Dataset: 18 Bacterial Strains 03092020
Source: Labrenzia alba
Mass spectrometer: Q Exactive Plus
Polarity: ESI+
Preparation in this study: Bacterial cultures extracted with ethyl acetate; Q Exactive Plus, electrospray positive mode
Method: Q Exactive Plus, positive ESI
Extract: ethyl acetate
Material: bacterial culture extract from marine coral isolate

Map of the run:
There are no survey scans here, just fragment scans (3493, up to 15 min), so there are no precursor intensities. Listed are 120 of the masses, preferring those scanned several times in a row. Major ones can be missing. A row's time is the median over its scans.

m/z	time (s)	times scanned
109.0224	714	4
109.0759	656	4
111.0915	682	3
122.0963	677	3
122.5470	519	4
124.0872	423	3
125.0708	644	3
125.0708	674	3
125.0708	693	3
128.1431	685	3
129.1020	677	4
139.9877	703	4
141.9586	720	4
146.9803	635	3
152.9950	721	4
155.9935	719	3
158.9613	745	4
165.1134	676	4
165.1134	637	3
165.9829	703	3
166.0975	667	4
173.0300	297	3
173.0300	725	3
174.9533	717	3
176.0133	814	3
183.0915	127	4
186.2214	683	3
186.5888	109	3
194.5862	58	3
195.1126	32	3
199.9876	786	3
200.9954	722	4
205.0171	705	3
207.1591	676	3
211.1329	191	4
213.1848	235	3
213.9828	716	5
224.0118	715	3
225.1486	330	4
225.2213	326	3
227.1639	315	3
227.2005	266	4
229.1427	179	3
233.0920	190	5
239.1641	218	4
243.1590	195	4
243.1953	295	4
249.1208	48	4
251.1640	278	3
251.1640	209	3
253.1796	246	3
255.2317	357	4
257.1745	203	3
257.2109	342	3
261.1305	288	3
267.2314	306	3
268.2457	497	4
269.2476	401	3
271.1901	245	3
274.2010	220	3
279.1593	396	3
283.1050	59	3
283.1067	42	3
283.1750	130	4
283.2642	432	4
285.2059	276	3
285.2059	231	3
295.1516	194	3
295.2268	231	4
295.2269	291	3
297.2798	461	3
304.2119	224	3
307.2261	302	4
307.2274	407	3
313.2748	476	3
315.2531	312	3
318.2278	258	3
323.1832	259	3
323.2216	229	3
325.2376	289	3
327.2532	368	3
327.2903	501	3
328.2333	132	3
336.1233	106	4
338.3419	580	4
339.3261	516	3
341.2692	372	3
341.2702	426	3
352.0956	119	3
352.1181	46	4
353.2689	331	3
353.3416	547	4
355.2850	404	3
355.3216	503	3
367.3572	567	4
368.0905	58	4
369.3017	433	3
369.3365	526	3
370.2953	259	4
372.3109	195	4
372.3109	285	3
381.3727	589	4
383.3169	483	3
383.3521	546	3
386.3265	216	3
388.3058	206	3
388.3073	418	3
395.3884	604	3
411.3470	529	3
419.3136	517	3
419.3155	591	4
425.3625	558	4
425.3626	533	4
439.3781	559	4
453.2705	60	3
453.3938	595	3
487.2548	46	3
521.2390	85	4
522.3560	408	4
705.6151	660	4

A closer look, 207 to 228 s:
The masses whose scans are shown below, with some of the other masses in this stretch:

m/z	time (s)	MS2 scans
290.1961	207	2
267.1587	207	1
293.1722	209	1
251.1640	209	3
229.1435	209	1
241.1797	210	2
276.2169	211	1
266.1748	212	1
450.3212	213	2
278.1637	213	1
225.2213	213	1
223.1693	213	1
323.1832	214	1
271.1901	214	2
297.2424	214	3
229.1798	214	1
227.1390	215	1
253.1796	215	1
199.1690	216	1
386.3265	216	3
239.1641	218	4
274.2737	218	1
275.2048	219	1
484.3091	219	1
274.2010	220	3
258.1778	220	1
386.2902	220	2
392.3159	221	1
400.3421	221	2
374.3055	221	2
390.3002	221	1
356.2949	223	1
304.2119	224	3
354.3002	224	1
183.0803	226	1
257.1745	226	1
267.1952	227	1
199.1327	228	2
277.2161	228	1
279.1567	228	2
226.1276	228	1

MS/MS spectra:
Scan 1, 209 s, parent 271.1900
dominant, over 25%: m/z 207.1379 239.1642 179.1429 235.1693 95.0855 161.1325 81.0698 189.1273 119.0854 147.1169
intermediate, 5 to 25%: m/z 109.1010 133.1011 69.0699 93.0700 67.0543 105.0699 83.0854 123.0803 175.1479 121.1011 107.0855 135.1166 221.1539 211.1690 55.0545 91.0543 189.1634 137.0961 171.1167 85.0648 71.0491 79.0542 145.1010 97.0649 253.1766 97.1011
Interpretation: Ion C15H27O4+, likely [M+H]+ of C15H26O4; structure open.
Peak formulas, by exact mass: 55.0545 C4H7+; 67.0543 C5H7+; 69.0699 C5H9+; 71.0491 C4H7O+; 79.0542 C6H7+; 81.0698 C6H9+; 83.0854 C6H11+; 85.0648 C5H9O+; 91.0543 C7H7+; 93.0700 C7H9+; 95.0855 C7H11+; 97.0649 C6H9O+; 97.1011 C7H13+; 105.0699 C8H9+; 107.0855 C8H11+; 109.1010 C8H13+; 119.0854 C9H11+; 123.0803 C8H11O+; 133.1011 C10H13+; 135.1166 C10H15+; 137.0961 C9H13O+; 145.1010 C11H13+; 147.1169 C11H15+; 161.1325 C12H17+; 171.1167 C13H15+; 175.1479 C13H19+; 179.1429 C12H19O+; 189.1273 C13H17O+; 189.1634 C14H21+; 207.1379 C13H19O2+; 211.1690 C13H23O2+; 221.1539 C14H21O2+; 235.1693 C15H23O2+; 239.1642 C14H23O3+

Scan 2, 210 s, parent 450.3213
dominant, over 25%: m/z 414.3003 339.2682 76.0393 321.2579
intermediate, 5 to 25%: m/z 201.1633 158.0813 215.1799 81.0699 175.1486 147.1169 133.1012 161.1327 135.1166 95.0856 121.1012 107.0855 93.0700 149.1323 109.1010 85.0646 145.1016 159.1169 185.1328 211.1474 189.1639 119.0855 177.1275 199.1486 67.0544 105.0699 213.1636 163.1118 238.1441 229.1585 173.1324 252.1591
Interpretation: C26H43NO5, seen as [M+H]+. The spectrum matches Glycoursodeoxycholic acid, CC(CCC(=O)NCC(=O)O)C1CCC2C3C(O)CC4CC(O)CCC4(C)C3CCC12C (MSI level 2). The isomer glycodeoxycholic acid (CC(CCC(=O)NCC(=O)O)C1CCC2C3CCC4CC(O)CCC4(C)C3CC(O)C12C) fits about as well. (Lipids and lipid-like molecules / Steroids and steroid derivatives).
Peak formulas, by exact mass: 76.0393 C2H6NO2+; 81.0699 C6H9+; 85.0646 C5H9O+; 93.0700 C7H9+; 95.0856 C7H11+; 105.0699 C8H9+; 107.0855 C8H11+; 109.1010 C8H13+; 119.0855 C9H11+; 133.1012 C10H13+; 135.1166 C10H15+; 145.1016 C11H13+; 147.1169 C11H15+; 149.1323 C11H17+; 158.0813 C7H12NO3+; 159.1169 C12H15+; 161.1327 C12H17+; 163.1118 C11H15O+; 173.1324 C13H17+; 175.1486 C13H19+; 177.1275 C12H17O+; 185.1328 C14H17+; 189.1639 C14H21+; 199.1486 C15H19+; 201.1633 C15H21+; 211.1474 C16H19+; 213.1636 C16H21+; 215.1799 C16H23+; 229.1585 C16H21O+; 238.1441 C13H20NO3+; 252.1591 C14H22NO3+; 321.2579 C24H33+; 339.2682 C24H35O+; 414.3003 C26H40NO3+

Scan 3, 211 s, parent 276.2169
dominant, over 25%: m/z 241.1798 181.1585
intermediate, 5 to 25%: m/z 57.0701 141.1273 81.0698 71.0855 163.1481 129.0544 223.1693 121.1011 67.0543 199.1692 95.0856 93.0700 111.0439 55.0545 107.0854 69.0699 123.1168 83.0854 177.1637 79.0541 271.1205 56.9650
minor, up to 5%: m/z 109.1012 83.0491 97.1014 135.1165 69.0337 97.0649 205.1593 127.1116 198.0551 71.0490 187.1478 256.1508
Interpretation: Ion C14H30NO4+, likely [M+NH4]+ of C14H26O4; structure open.
Peak formulas, by exact mass: 55.0545 C4H7+; 57.0701 C4H9+; 67.0543 C5H7+; 69.0699 C5H9+; 71.0855 C5H11+; 79.0541 C6H7+; 81.0698 C6H9+; 83.0491 C5H7O+; 83.0854 C6H11+; 93.0700 C7H9+; 95.0856 C7H11+; 97.1014 C7H13+; 107.0854 C8H11+; 109.1012 C8H13+; 111.0439 C6H7O2+; 123.1168 C9H15+; 129.0544 C6H9O3+; 141.1273 C9H17O+; 163.1481 C12H19+; 177.1637 C13H21+; 181.1585 C12H21O+; 199.1692 C12H23O2+; 223.1693 C14H23O2+; 241.1798 C14H25O3+
Ranked candidates for C14H26O4 [M+NH4]+: 0.08 CCCCCCCC(O)C1CCC(CC(=O)O)O1 (in silico); 0.03 CCCCCCCC(O)C(O)CC1CCC(=O)O1 (in silico); 0.89 not listed

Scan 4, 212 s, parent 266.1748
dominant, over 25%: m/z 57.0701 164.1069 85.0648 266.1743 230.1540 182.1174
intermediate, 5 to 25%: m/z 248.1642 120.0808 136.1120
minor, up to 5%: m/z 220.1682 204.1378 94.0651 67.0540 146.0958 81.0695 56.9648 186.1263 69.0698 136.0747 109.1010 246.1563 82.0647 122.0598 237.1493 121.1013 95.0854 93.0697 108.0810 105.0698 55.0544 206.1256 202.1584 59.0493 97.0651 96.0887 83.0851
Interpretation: Ion formula C15H24NO3+; adduct and structure open.
Peak formulas, by exact mass: 57.0701 C4H9+; 85.0648 C5H9O+; 120.0808 C8H10N+; 136.1120 C9H14N+; 164.1069 C10H14NO+; 182.1174 C10H16NO2+; 230.1540 C15H20NO+; 248.1642 C15H22NO2+; 266.1743 C15H24NO3+ precursor

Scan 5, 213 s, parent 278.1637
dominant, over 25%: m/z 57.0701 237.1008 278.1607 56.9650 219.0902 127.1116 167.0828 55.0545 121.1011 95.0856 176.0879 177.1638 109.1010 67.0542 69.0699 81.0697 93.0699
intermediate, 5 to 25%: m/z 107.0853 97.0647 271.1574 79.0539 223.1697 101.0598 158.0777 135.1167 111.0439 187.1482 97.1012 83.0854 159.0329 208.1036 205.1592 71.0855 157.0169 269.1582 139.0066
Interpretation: Precursor loses C3H9N to 219.0902. Small ions: 135.1167 C10H15+, 109.1010 C8H13+, 107.0853 C8H11+, 101.0598 C5H9O2+, 97.1012 C7H13+, 97.0647 C6H9O+, 95.0856 C7H11+, 93.0699 C7H9+, 83.0854 C6H11+, 81.0697 C6H9+, 79.0539 C6H7+, 71.0855 C5H11+, 69.0699 C5H9+, 67.0542 C5H7+, 57.0701 C4H9+, 55.0545 C4H7+. Formula: undetermined. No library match.

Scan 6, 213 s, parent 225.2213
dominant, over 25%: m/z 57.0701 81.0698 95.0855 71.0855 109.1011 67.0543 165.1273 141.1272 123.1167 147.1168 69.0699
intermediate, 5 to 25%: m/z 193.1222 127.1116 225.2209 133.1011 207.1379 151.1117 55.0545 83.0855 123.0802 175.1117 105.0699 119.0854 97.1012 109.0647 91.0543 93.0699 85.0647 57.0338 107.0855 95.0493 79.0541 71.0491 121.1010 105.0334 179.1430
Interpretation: Ion formula C15H29O+; adduct and structure open.
Peak formulas, by exact mass: 55.0545 C4H7+; 57.0338 C3H5O+; 57.0701 C4H9+; 67.0543 C5H7+; 69.0699 C5H9+; 71.0491 C4H7O+; 71.0855 C5H11+; 79.0541 C6H7+; 81.0698 C6H9+; 83.0855 C6H11+; 85.0647 C5H9O+; 93.0699 C7H9+; 95.0855 C7H11+; 97.1012 C7H13+; 107.0855 C8H11+; 109.1011 C8H13+; 123.1167 C9H15+; 127.1116 C8H15O+; 141.1272 C9H17O+; 225.2209 C15H29O+ precursor

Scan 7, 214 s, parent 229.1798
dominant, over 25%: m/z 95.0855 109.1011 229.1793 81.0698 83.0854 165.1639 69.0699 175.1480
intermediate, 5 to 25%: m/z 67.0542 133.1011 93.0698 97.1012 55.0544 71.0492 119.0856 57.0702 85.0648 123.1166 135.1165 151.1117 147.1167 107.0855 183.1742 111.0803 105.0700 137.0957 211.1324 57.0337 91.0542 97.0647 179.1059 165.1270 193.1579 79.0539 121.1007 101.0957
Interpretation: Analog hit: 12-Hydroxy lauric acid | O=C(O)CCCCCCCCCCCO | [M+H]+ | delta +12.0000 | +C. Likely C13H24O3, observed as [M+H]+. The scaffold is a hypothesis.
Peak formulas, by exact mass: 55.0544 C4H7+; 57.0337 C3H5O+; 57.0702 C4H9+; 67.0542 C5H7+; 69.0699 C5H9+; 71.0492 C4H7O+; 79.0539 C6H7+; 81.0698 C6H9+; 83.0854 C6H11+; 85.0648 C5H9O+; 91.0542 C7H7+; 93.0698 C7H9+; 95.0855 C7H11+; 97.0647 C6H9O+; 97.1012 C7H13+; 105.0700 C8H9+; 107.0855 C8H11+; 109.1011 C8H13+; 111.0803 C7H11O+; 119.0856 C9H11+; 123.1166 C9H15+; 133.1011 C10H13+; 135.1165 C10H15+; 147.1167 C11H15+; 151.1117 C10H15O+; 175.1480 C13H19+; 193.1579 C13H21O+; 229.1793 C13H25O3+ precursor

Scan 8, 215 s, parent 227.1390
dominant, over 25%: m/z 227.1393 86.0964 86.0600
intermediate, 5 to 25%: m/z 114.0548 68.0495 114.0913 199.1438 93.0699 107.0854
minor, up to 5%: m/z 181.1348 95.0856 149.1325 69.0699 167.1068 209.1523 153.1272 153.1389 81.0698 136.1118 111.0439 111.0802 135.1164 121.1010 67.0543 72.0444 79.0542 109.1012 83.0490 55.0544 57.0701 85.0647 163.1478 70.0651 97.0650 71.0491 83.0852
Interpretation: C11H18N2O3, [M+H]+: cyclo(L-Leu-L-4-Hyp) or an isomer (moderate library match). CC(C)CC1NC(=O)C2CC(O)CN2C1=O. Compound class: Organic acids and derivatives / Carboxylic acids and derivatives.
Peak formulas, by exact mass: 68.0495 C4H6N+; 86.0600 C4H8NO+; 86.0964 C5H12N+; 114.0548 C5H8NO2+; 114.0913 C6H12NO+; 136.1118 C9H14N+; 153.1389 C9H17N2+; 199.1438 C10H19N2O2+; 227.1393 C11H19N2O3+ precursor

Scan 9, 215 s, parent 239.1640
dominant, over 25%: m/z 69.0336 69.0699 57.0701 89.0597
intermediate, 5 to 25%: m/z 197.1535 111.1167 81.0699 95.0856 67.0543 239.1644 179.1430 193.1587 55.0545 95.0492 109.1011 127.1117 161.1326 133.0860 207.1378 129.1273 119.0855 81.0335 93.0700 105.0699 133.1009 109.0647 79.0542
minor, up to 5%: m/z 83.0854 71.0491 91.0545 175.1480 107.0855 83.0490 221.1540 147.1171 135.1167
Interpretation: Ion formula C14H23O3+; adduct and structure open.
Peak formulas, by exact mass: 55.0545 C4H7+; 57.0701 C4H9+; 67.0543 C5H7+; 69.0336 C4H5O+; 69.0699 C5H9+; 71.0491 C4H7O+; 79.0542 C6H7+; 81.0335 C5H5O+; 81.0699 C6H9+; 83.0490 C5H7O+; 83.0854 C6H11+; 91.0545 C7H7+; 93.0700 C7H9+; 95.0492 C6H7O+; 95.0856 C7H11+; 105.0699 C8H9+; 107.0855 C8H11+; 109.0647 C7H9O+; 109.1011 C8H13+; 111.1167 C8H15+; 119.0855 C9H11+; 127.1117 C8H15O+; 129.1273 C8H17O+; 133.1009 C10H13+; 161.1326 C12H17+; 175.1480 C13H19+; 179.1430 C12H19O+; 193.1587 C13H21O+; 197.1535 C12H21O2+; 207.1378 C13H19O2+; 239.1644 C14H23O3+ precursor

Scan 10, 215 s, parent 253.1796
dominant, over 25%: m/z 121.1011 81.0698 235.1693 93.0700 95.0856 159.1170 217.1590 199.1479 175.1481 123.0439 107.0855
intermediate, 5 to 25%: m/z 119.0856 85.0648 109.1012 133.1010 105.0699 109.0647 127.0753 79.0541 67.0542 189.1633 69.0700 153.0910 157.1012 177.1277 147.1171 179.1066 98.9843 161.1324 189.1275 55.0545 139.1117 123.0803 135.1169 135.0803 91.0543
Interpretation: Appears at about the same time as scan 1, and the two masses fit one molecule, C15H26O4, as [M+H]+ there and [M+H-H2O]+ here. The ion is then C15H25O3+.
Peak formulas, by exact mass: 55.0545 C4H7+; 67.0542 C5H7+; 69.0700 C5H9+; 79.0541 C6H7+; 81.0698 C6H9+; 85.0648 C5H9O+; 91.0543 C7H7+; 93.0700 C7H9+; 95.0856 C7H11+; 105.0699 C8H9+; 107.0855 C8H11+; 109.0647 C7H9O+; 109.1012 C8H13+; 119.0856 C9H11+; 123.0439 C7H7O2+; 123.0803 C8H11O+; 127.0753 C7H11O2+; 133.1010 C10H13+; 135.0803 C9H11O+; 135.1169 C10H15+; 139.1117 C9H15O+; 147.1171 C11H15+; 153.0910 C9H13O2+; 157.1012 C12H13+; 159.1170 C12H15+; 161.1324 C12H17+; 175.1481 C13H19+; 177.1277 C12H17O+; 179.1066 C11H15O2+; 189.1275 C13H17O+; 189.1633 C14H21+; 199.1479 C15H19+; 217.1590 C15H21O+; 235.1693 C15H23O2+
Ranked candidates for C15H24O3 [M+H]+: 0.15 tricinonoic acid, C=C(C=CC(CCC(C)=O)C(C)C)CCC(=O)O; 0.08 7-methylidene-10-oxo-4-propan-2-ylundec-5-enoic acid, C=C(C=CC(CCC(=O)O)C(C)C)CCC(C)=O; 0.77 not listed

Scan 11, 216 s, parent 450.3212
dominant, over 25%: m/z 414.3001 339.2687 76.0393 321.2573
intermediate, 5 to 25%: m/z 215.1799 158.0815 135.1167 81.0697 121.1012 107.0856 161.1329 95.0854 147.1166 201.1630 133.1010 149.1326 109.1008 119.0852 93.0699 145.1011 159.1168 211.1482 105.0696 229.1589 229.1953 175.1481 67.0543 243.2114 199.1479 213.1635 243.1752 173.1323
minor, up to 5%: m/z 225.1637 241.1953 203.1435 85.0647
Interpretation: [M+H]+ of C26H43NO5: Glycoursodeoxycholic acid, CC(CCC(=O)NCC(=O)O)C1CCC2C3C(O)CC4CC(O)CCC4(C)C3CCC12C, or an isomer much like it. Likely class: Steroids and steroid derivatives.
Peak formulas, by exact mass: 67.0543 C5H7+; 76.0393 C2H6NO2+; 81.0697 C6H9+; 85.0647 C5H9O+; 93.0699 C7H9+; 95.0854 C7H11+; 105.0696 C8H9+; 107.0856 C8H11+; 109.1008 C8H13+; 119.0852 C9H11+; 133.1010 C10H13+; 135.1167 C10H15+; 145.1011 C11H13+; 147.1166 C11H15+; 149.1326 C11H17+; 158.0815 C7H12NO3+; 159.1168 C12H15+; 161.1329 C12H17+; 173.1323 C13H17+; 175.1481 C13H19+; 199.1479 C15H19+; 201.1630 C15H21+; 203.1435 C14H19O+; 211.1482 C16H19+; 213.1635 C16H21+; 215.1799 C16H23+; 225.1637 C17H21+; 229.1589 C16H21O+; 229.1953 C17H25+; 241.1953 C18H25+; 243.1752 C17H23O+; 243.2114 C18H27+; 321.2573 C24H33+; 339.2687 C24H35O+; 414.3001 C26H40NO3+

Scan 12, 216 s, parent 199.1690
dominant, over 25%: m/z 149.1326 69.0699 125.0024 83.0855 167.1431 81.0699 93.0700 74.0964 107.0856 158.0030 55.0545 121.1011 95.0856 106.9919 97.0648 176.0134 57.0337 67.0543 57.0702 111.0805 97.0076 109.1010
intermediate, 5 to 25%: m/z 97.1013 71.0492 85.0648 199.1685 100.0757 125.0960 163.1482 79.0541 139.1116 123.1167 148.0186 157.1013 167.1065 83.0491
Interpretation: Ion C12H23O2+, likely [M+H]+ of C12H22O2; structure open.
Peak formulas, by exact mass: 55.0545 C4H7+; 57.0337 C3H5O+; 57.0702 C4H9+; 67.0543 C5H7+; 69.0699 C5H9+; 71.0492 C4H7O+; 79.0541 C6H7+; 81.0699 C6H9+; 83.0491 C5H7O+; 83.0855 C6H11+; 85.0648 C5H9O+; 93.0700 C7H9+; 95.0856 C7H11+; 97.0648 C6H9O+; 97.1013 C7H13+; 107.0856 C8H11+; 109.1010 C8H13+; 111.0805 C7H11O+; 123.1167 C9H15+; 125.0960 C8H13O+; 139.1116 C9H15O+; 149.1326 C11H17+; 163.1482 C12H19+; 167.1431 C11H19O+; 199.1685 C12H23O2+ precursor

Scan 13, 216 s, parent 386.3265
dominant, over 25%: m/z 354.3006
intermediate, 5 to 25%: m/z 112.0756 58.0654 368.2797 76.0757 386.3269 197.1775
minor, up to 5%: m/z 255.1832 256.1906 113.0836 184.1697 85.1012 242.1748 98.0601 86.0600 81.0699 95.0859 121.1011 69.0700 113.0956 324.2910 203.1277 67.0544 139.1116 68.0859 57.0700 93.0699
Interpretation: Ion formula C22H44NO4+; adduct and structure open.
Peak formulas, by exact mass: 58.0654 C3H8N+; 76.0757 C3H10NO+; 112.0756 C6H10NO+; 354.3006 C21H40NO3+; 386.3269 C22H44NO4+ precursor

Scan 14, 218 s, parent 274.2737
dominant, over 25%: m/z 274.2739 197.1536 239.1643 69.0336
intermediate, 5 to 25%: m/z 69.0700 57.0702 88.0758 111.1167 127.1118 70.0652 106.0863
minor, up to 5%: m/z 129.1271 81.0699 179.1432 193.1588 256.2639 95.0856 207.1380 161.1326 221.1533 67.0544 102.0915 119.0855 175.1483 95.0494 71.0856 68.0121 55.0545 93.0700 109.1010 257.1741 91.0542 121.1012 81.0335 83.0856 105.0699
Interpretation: Ion formula probably C16H36NO2+.

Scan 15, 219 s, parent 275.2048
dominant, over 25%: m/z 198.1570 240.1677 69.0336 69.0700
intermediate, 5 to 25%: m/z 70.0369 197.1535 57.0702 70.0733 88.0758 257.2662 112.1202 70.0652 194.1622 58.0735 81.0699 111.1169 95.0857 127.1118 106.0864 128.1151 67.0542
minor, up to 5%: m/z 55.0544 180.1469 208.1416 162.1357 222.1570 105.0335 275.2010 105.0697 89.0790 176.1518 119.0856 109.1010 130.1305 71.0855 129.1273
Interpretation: Ion formula probably C14H28NO4+. What was isolated is the M+1 isotope of that ion.

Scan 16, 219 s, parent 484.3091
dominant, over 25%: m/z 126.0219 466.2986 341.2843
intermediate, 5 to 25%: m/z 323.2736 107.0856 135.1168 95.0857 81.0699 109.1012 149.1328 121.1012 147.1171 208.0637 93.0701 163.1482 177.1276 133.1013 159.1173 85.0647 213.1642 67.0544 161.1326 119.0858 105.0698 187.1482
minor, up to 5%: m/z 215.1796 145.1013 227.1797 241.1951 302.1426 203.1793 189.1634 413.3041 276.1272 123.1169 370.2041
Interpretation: Taurolithocholic acid, C26H45NO5S, [M+H]+, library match (level 2). SMILES OS(=O)(=O)CCNC(=O)CCC(C)C1CCC2C3CCC4CC(O)CCC4(C)C3CCC12C. (Steroids and steroid derivatives).
Peak formulas, by exact mass: 67.0544 C5H7+; 81.0699 C6H9+; 85.0647 C5H9O+; 93.0701 C7H9+; 95.0857 C7H11+; 105.0698 C8H9+; 107.0856 C8H11+; 109.1012 C8H13+; 119.0858 C9H11+; 123.1169 C9H15+; 126.0219 C2H8NO3S+; 133.1013 C10H13+; 135.1168 C10H15+; 145.1013 C11H13+; 147.1171 C11H15+; 149.1328 C11H17+; 159.1173 C12H15+; 161.1326 C12H17+; 163.1482 C12H19+; 177.1276 C12H17O+; 187.1482 C14H19+; 189.1634 C14H21+; 203.1793 C15H23+; 208.0637 C7H14NO4S+ (*C(C)CCC(=O)NCCS(=O)(=O)O); 213.1642 C16H21+; 215.1796 C16H23+; 227.1797 C17H23+; 241.1951 C18H25+; 276.1272 C12H22NO4S+; 302.1426 C14H24NO4S+; 323.2736 C24H35+; 341.2843 C24H37O+; 466.2986 C26H44NO4S+

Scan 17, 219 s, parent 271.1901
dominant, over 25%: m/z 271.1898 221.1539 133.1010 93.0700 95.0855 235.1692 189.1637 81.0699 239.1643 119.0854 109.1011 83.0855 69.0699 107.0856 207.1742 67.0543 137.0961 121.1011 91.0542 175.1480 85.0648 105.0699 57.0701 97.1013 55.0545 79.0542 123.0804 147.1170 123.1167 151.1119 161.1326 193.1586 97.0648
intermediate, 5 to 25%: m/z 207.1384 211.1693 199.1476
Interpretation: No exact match. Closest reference: Nephrosteranic acid, CCCCCCCCCCCC1OC(=O)C(C)C1C(=O)O ([M+H]+ 299.2217), shifted by -28.0313 (-C2H4). Ion C15H27O4+, neutral C15H26O4. The scaffold is a hypothesis.
Peak formulas, by exact mass: 55.0545 C4H7+; 57.0701 C4H9+; 67.0543 C5H7+; 69.0699 C5H9+; 79.0542 C6H7+; 81.0699 C6H9+; 83.0855 C6H11+; 91.0542 C7H7+; 93.0700 C7H9+; 95.0855 C7H11+; 97.0648 C6H9O+; 97.1013 C7H13+; 105.0699 C8H9+; 107.0856 C8H11+; 109.1011 C8H13+; 119.0854 C9H11+; 123.0804 C8H11O+; 123.1167 C9H15+; 133.1010 C10H13+; 137.0961 C9H13O+; 147.1170 C11H15+; 151.1119 C10H15O+; 161.1326 C12H17+; 175.1480 C13H19+; 189.1637 C14H21+; 207.1742 C14H23O+; 235.1692 C15H23O2+; 271.1898 C15H27O4+ precursor

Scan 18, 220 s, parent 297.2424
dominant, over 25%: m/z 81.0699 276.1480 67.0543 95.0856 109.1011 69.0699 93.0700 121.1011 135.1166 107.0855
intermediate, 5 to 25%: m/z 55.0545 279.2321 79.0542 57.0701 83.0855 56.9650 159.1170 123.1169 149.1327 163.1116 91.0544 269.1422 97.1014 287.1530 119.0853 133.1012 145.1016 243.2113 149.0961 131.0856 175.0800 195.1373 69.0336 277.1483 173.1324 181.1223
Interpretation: A weak lead: FA 18:1;O2, C18H34O4, [M+H-H2O]+.
Peak formulas, by exact mass: 55.0545 C4H7+; 57.0701 C4H9+; 67.0543 C5H7+; 69.0336 C4H5O+; 69.0699 C5H9+; 79.0542 C6H7+; 81.0699 C6H9+; 83.0855 C6H11+; 91.0544 C7H7+; 93.0700 C7H9+; 95.0856 C7H11+; 97.1014 C7H13+; 107.0855 C8H11+; 109.1011 C8H13+; 119.0853 C9H11+; 123.1169 C9H15+; 131.0856 C10H11+; 133.1012 C10H13+; 135.1166 C10H15+; 145.1016 C11H13+; 149.0961 C10H13O+; 149.1327 C11H17+; 159.1170 C12H15+; 163.1116 C11H15O+; 181.1223 C11H17O2+; 195.1373 C12H19O2+; 243.2113 C18H27+; 279.2321 C18H31O2+

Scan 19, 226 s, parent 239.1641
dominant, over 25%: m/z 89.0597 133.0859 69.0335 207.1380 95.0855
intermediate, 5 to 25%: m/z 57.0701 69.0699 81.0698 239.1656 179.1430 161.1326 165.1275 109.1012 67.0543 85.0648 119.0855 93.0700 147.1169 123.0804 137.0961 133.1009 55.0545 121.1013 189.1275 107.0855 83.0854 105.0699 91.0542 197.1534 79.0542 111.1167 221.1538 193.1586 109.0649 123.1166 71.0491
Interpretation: Ion formula C14H23O3+; adduct and structure open.
Peak formulas, by exact mass: 55.0545 C4H7+; 57.0701 C4H9+; 67.0543 C5H7+; 69.0335 C4H5O+; 69.0699 C5H9+; 71.0491 C4H7O+; 79.0542 C6H7+; 81.0698 C6H9+; 83.0854 C6H11+; 85.0648 C5H9O+; 91.0542 C7H7+; 93.0700 C7H9+; 95.0855 C7H11+; 105.0699 C8H9+; 107.0855 C8H11+; 109.0649 C7H9O+; 109.1012 C8H13+; 111.1167 C8H15+; 119.0855 C9H11+; 123.0804 C8H11O+; 123.1166 C9H15+; 133.1009 C10H13+; 137.0961 C9H13O+; 147.1169 C11H15+; 161.1326 C12H17+; 165.1275 C11H17O+; 179.1430 C12H19O+; 189.1275 C13H17O+; 193.1586 C13H21O+; 197.1534 C12H21O2+; 207.1380 C13H19O2+; 221.1538 C14H21O2+; 239.1656 C14H23O3+ precursor

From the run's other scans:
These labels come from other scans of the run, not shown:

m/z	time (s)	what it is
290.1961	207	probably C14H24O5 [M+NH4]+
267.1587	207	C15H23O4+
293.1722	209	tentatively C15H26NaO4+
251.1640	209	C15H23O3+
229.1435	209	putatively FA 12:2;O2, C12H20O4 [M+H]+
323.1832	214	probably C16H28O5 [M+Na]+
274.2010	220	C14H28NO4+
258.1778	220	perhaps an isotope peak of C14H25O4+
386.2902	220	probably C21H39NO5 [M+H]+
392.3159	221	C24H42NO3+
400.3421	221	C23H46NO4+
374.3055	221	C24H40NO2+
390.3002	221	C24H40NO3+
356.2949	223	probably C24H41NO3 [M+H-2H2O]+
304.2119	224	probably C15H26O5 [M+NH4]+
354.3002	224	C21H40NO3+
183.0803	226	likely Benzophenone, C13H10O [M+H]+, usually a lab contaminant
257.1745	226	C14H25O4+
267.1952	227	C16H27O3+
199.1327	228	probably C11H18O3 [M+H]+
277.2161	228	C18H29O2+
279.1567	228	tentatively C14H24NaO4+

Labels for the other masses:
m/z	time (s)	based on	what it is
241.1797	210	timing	probably [M+H-H2O]+ of the molecule that gives 276.2169 (C14H26O4)
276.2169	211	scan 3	probably C14H26O4 [M+NH4]+
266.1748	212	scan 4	C15H24NO3+
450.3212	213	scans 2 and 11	putatively Glycoursodeoxycholic acid or an isomer, C26H43NO5 [M+H]+
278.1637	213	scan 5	unknown
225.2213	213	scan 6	C15H29O+
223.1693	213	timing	probably [M+H-2H2O]+ of the molecule that gives 276.2169 (C14H26O4)
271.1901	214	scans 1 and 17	probably C15H26O4 [M+H]+
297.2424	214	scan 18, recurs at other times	tentatively FA 18:1;O2, C18H34O4 [M+H-H2O]+ (perhaps background, or a peak's tail)
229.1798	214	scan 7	probably C13H24O3 [M+H]+
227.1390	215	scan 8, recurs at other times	tentatively cyclo(L-Leu-L-4-Hyp) or an isomer, C11H18N2O3 [M+H]+ (perhaps background, or a peak's tail)
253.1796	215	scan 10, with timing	probably [M+H-H2O]+ of the molecule that gives 271.1901 (C15H26O4)
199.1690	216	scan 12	probably C12H22O2 [M+H]+
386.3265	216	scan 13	C22H44NO4+
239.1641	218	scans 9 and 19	C14H23O3+
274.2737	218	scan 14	tentatively C16H36NO2+
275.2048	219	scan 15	perhaps an isotope peak of C14H28NO4+
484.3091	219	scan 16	putatively Taurolithocholic acid, C26H45NO5S [M+H]+
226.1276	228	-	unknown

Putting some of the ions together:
- At 211 s, 3 masses probably come from one molecule, C14H26O4: 276.2169 [M+NH4]+, 241.1797 [M+H-H2O]+ and 223.1693 [M+H-2H2O]+.
- At 214 s, 2 masses probably come from one molecule, C15H26O4: 271.1901 [M+H]+ and 253.1796 [M+H-H2O]+.